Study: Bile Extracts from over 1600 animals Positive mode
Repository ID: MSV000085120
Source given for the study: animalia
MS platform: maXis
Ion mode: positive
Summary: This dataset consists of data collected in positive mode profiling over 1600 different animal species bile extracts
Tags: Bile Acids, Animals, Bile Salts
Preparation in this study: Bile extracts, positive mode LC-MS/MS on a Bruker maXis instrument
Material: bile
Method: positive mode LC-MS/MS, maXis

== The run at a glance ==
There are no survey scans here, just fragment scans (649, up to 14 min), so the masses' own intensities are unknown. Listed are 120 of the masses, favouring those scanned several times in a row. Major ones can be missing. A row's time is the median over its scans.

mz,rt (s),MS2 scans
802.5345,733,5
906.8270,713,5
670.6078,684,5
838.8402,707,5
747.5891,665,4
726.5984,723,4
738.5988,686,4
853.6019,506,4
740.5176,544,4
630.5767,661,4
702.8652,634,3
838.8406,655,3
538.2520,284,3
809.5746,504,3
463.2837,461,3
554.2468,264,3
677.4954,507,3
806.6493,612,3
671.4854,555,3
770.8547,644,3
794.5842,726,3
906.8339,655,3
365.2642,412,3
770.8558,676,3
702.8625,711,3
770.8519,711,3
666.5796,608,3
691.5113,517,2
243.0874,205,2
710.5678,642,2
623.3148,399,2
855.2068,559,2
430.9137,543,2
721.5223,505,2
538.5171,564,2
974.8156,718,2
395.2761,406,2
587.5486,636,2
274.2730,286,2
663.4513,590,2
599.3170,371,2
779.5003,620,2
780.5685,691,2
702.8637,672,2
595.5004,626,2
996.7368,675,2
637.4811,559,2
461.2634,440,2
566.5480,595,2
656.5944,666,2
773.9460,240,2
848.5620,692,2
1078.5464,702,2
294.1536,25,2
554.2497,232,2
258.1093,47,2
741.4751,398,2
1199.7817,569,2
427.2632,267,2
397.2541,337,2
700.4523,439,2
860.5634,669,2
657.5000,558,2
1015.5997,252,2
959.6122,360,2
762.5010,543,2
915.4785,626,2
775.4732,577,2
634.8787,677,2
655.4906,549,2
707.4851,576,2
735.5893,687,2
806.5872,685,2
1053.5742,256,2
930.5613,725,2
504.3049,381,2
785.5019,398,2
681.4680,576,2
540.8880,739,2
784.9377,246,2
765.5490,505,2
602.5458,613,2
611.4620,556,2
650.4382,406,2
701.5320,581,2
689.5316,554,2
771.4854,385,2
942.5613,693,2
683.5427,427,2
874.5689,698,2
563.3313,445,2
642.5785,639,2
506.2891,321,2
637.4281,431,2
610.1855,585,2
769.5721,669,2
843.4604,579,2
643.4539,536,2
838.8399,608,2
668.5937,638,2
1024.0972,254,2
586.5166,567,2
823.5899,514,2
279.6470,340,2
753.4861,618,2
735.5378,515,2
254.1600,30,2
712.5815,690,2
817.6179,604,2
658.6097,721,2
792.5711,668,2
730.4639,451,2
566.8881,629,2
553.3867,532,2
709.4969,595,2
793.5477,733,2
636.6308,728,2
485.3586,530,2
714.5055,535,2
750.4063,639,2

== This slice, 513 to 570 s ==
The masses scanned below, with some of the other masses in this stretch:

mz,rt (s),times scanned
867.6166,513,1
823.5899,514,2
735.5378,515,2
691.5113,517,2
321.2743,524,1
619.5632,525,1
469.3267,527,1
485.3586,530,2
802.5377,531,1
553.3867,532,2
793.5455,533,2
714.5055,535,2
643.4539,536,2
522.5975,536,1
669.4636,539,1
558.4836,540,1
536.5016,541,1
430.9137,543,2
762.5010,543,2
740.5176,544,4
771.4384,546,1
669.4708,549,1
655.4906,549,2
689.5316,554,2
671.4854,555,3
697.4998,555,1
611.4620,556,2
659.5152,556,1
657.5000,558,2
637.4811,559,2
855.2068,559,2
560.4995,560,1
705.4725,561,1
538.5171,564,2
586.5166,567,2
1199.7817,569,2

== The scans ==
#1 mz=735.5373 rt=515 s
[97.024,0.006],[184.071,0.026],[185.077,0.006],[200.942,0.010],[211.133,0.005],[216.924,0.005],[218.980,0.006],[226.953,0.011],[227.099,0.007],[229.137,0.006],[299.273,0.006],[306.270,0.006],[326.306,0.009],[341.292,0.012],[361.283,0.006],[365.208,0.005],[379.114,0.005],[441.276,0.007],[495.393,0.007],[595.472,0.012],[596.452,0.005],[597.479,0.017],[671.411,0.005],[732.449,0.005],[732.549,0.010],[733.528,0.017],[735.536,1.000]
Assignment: Best ion formula, uncertain: C42H76N2O6P+. A better scan would help confirm this.

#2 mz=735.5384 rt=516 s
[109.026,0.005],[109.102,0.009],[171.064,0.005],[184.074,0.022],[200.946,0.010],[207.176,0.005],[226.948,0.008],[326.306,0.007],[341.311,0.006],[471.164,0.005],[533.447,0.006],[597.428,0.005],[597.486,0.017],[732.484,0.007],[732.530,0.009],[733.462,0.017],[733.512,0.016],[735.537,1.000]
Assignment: Best ion formula, uncertain: C42H76N2O6P+. A better scan would help confirm this.

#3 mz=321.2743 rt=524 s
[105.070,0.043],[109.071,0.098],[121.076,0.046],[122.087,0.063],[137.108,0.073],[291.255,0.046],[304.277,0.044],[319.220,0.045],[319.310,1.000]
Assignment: Best ion formula, uncertain: C19H38NaO2+. Another ion of the same compound would help confirm this. Much of the strong signal is not assigned to this ion.

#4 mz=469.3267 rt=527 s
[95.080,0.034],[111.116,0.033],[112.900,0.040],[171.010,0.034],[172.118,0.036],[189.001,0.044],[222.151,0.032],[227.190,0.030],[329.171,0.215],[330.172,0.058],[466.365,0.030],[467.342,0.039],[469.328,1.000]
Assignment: Best ion formula, uncertain: C28H46NaO4+.

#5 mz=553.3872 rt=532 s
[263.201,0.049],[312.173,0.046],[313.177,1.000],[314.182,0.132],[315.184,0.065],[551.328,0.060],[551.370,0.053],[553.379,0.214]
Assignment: Best ion formula, uncertain: C30H58NaO5S+.
Assigned peaks:
313.177 C15H30NaO3S+
Chance of each structure for C30H58O5S [M+Na]+:
Didodecyl 3,3'-sulphinylbispropionate, CCCCCCCCCCCCOC(=O)CC[S+]([O-])CCC(=O)OCCCCCCCCCCCC 35%
something else 65%

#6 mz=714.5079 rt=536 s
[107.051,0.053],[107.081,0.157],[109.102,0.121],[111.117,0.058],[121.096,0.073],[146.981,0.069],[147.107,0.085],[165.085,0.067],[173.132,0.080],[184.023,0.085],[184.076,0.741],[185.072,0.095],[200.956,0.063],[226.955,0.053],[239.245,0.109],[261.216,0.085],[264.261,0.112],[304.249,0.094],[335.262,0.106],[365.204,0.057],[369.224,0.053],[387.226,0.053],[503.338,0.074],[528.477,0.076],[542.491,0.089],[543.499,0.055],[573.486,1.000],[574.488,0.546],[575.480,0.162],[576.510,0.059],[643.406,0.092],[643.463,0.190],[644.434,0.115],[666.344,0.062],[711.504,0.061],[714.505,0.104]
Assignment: Best ion formula, uncertain: C39H73NO8P+.
Assigned peaks:
714.505 precursor
643.463 C36H68O7P+ (C3H5NO lost)
575.480 C33H68O5P+ (C6H5NO3 lost)
573.486 C37H65O4+ (C2H8NO4P lost)
543.499 C33H67O5+ (C6H6NO3P lost)
542.491 C36H64NO2+ (C3H9O6P lost)
528.477 C35H62NO2+ (C4H11O6P lost)
304.249 C16H34NO4+
184.076 C12H10NO+
184.023 C7H6NO5+
173.132 C13H17+
111.117 C8H15+
109.102 C8H13+

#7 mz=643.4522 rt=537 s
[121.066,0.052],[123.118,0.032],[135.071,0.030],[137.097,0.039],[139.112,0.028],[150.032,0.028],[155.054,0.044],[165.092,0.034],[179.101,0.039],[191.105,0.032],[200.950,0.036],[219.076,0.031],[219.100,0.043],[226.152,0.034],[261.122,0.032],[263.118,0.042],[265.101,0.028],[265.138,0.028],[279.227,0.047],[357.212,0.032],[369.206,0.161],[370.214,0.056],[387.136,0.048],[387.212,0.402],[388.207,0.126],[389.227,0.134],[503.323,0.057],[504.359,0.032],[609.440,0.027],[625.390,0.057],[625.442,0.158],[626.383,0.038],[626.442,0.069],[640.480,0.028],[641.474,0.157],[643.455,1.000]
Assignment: Neutral losses: H2O to 625.442. By mass alone: 137.097 C9H13O+. No formula scored well. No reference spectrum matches.

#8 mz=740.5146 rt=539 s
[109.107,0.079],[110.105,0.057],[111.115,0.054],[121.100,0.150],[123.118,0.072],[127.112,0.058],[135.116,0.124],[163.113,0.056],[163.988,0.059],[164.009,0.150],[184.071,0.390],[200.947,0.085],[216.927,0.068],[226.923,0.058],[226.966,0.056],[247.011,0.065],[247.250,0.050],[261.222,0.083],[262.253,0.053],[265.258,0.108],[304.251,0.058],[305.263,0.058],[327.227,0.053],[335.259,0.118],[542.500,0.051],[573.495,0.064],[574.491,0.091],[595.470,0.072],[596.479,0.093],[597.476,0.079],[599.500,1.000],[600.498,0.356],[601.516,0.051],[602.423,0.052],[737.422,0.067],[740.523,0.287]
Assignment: Best ion formula, uncertain: C41H75NO8P+. Likely class: Glycerophospholipids.
Assigned peaks:
740.523 precursor
601.516 C39H69O4+ (C2H6NO4P lost)
600.498 C38H66NO4+ (C3H9O4P lost)
599.500 C39H67O4+ (C2H8NO4P lost)
596.479 C35H67NO4P+ (C6H8O4 lost)
574.491 C33H69NO4P+ (C8H6O4 lost)
327.227 C15H36O5P+
262.253 C18H32N+
261.222 C18H29O+
164.009 C4H7NO4P+
135.116 C10H15+
127.112 C8H15O+
121.100 C9H13+

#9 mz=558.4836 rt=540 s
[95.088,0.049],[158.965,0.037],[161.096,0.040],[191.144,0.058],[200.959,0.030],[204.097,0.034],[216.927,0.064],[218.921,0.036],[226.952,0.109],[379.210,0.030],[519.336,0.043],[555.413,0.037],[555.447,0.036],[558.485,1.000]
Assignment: Best ion formula, uncertain: C36H64NO3+. A better scan would help confirm this.

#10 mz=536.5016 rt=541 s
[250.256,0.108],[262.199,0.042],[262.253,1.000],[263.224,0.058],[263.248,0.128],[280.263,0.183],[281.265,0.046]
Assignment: Tentatively the lipid Cer 34:2;O2 (C34H65NO3, [M+H]+).
Assigned peaks:
280.263 C18H34NO+
262.253 C18H32N+

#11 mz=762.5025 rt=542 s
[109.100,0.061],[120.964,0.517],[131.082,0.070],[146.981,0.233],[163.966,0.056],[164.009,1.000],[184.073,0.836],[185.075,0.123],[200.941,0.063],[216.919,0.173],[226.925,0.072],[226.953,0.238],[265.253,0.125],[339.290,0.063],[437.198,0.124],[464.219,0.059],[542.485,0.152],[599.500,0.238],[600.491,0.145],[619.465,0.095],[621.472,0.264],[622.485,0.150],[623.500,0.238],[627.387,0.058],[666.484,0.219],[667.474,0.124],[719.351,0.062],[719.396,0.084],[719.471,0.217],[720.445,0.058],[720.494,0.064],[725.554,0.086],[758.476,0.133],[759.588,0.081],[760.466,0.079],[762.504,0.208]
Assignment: Likely formula C41H74NO8P ([M+Na]+, ion C41H74NNaO8P+).
Assigned peaks:
762.504 precursor
622.485 C40H64NO4+
464.219 C22H36NNaO6P+
339.290 C21H39O3+
265.253 C18H33O+
146.981 C2H5NaO4P+
109.100 C8H13+

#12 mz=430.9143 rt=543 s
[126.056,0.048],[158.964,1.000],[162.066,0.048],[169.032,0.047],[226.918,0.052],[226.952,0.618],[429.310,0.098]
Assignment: Reads as salt cluster ion.

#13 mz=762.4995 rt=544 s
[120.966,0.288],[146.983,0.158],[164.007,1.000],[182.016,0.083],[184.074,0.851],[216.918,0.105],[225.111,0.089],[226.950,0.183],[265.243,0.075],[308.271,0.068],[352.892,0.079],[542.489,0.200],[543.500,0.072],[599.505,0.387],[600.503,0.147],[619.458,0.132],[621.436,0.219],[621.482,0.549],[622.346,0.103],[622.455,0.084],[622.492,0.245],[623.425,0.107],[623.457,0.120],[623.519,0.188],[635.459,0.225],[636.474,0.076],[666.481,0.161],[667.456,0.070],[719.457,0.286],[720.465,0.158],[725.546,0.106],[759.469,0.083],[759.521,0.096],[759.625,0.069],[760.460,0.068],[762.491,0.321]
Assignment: Best ion formula, uncertain: C41H74NNaO8P+.
Assigned peaks:
719.457 C39H69NaO8P+ (C2H5N lost)
622.346 C31H54NNaO8P+ (C10H20 lost)
621.482 C39H66NaO4+ (C2H8NO4P lost)
164.007 C2H8NNaO4P+

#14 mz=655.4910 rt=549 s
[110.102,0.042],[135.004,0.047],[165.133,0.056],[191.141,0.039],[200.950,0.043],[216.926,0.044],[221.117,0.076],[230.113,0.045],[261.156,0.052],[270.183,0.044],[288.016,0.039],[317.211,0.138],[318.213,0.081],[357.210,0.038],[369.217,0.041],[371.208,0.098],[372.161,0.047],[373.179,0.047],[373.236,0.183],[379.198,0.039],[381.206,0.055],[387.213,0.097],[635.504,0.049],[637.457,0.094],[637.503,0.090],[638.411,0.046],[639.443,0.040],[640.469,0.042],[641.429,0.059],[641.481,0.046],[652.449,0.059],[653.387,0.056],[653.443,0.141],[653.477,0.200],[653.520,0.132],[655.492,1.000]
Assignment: Best ion formula, uncertain: C39H68NaO6+. Another ion of the same compound would help confirm this.

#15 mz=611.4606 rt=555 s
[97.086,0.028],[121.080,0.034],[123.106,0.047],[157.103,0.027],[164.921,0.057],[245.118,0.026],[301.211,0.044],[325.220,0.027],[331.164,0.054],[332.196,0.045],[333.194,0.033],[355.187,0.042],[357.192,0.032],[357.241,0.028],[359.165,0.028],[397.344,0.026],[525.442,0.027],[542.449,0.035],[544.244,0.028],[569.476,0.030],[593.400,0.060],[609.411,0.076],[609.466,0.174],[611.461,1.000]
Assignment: Best ion formula, uncertain: C37H64NaO5+. A better scan would help confirm this.

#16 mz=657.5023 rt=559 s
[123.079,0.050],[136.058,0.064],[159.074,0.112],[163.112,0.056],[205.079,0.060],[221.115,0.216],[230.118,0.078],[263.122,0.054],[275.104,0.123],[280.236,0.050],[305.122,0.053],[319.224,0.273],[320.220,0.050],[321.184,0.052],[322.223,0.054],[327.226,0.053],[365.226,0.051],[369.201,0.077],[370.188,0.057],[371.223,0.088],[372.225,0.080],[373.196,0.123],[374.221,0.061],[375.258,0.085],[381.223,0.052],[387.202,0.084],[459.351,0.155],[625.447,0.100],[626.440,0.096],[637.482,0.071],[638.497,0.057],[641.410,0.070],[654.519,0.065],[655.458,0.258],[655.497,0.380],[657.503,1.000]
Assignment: Best ion formula, uncertain: C39H70NaO6+. A better scan would help confirm this.

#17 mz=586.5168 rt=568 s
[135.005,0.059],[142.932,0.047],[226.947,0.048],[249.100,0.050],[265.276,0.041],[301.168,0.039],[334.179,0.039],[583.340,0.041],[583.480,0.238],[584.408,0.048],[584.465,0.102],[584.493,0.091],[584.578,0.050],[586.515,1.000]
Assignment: Best ion formula, uncertain: C38H68NO3+. A better scan would help confirm this.

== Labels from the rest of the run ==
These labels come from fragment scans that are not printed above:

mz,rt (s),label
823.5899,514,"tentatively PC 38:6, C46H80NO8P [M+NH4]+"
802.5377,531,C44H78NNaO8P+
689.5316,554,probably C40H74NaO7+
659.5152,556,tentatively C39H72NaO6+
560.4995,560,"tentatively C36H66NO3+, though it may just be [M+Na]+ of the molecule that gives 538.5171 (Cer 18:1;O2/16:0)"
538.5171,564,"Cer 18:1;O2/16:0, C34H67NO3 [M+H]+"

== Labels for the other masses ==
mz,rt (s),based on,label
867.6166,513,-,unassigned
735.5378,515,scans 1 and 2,tentatively C42H76N2O6P+
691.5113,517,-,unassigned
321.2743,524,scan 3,tentatively C19H38NaO2+ (the spectrum may be mixed)
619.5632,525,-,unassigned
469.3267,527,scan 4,tentatively C28H46NaO4+
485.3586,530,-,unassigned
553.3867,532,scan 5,tentatively C30H58NaO5S+
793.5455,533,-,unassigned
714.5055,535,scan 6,tentatively C39H73NO8P+
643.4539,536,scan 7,unassigned
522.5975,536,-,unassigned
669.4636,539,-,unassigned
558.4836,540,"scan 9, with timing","tentatively C36H64NO3+, though it may just be [M+Na]+ of the molecule that gives 536.5016 (tentatively Cer 34:2;O2)"
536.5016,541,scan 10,"tentatively Cer 34:2;O2, C34H65NO3 [M+H]+"
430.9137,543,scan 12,probably a salt cluster ion
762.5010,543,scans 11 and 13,probably C41H74NO8P [M+Na]+
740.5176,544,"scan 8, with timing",probably [M+H]+ of the molecule that gives 762.5010 (C41H74NO8P)
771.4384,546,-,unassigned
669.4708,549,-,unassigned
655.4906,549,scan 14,tentatively C39H68NaO6+
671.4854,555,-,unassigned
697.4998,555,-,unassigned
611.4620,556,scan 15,tentatively C37H64NaO5+
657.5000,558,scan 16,tentatively C39H70NaO6+
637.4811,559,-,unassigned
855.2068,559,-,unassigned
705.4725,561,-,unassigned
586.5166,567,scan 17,tentatively C38H68NO3+
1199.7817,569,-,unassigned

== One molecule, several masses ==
- At 543 s, 2 masses probably come from one molecule, C41H74NO8P: 762.5010 [M+Na]+ and 740.5176 [M+H]+.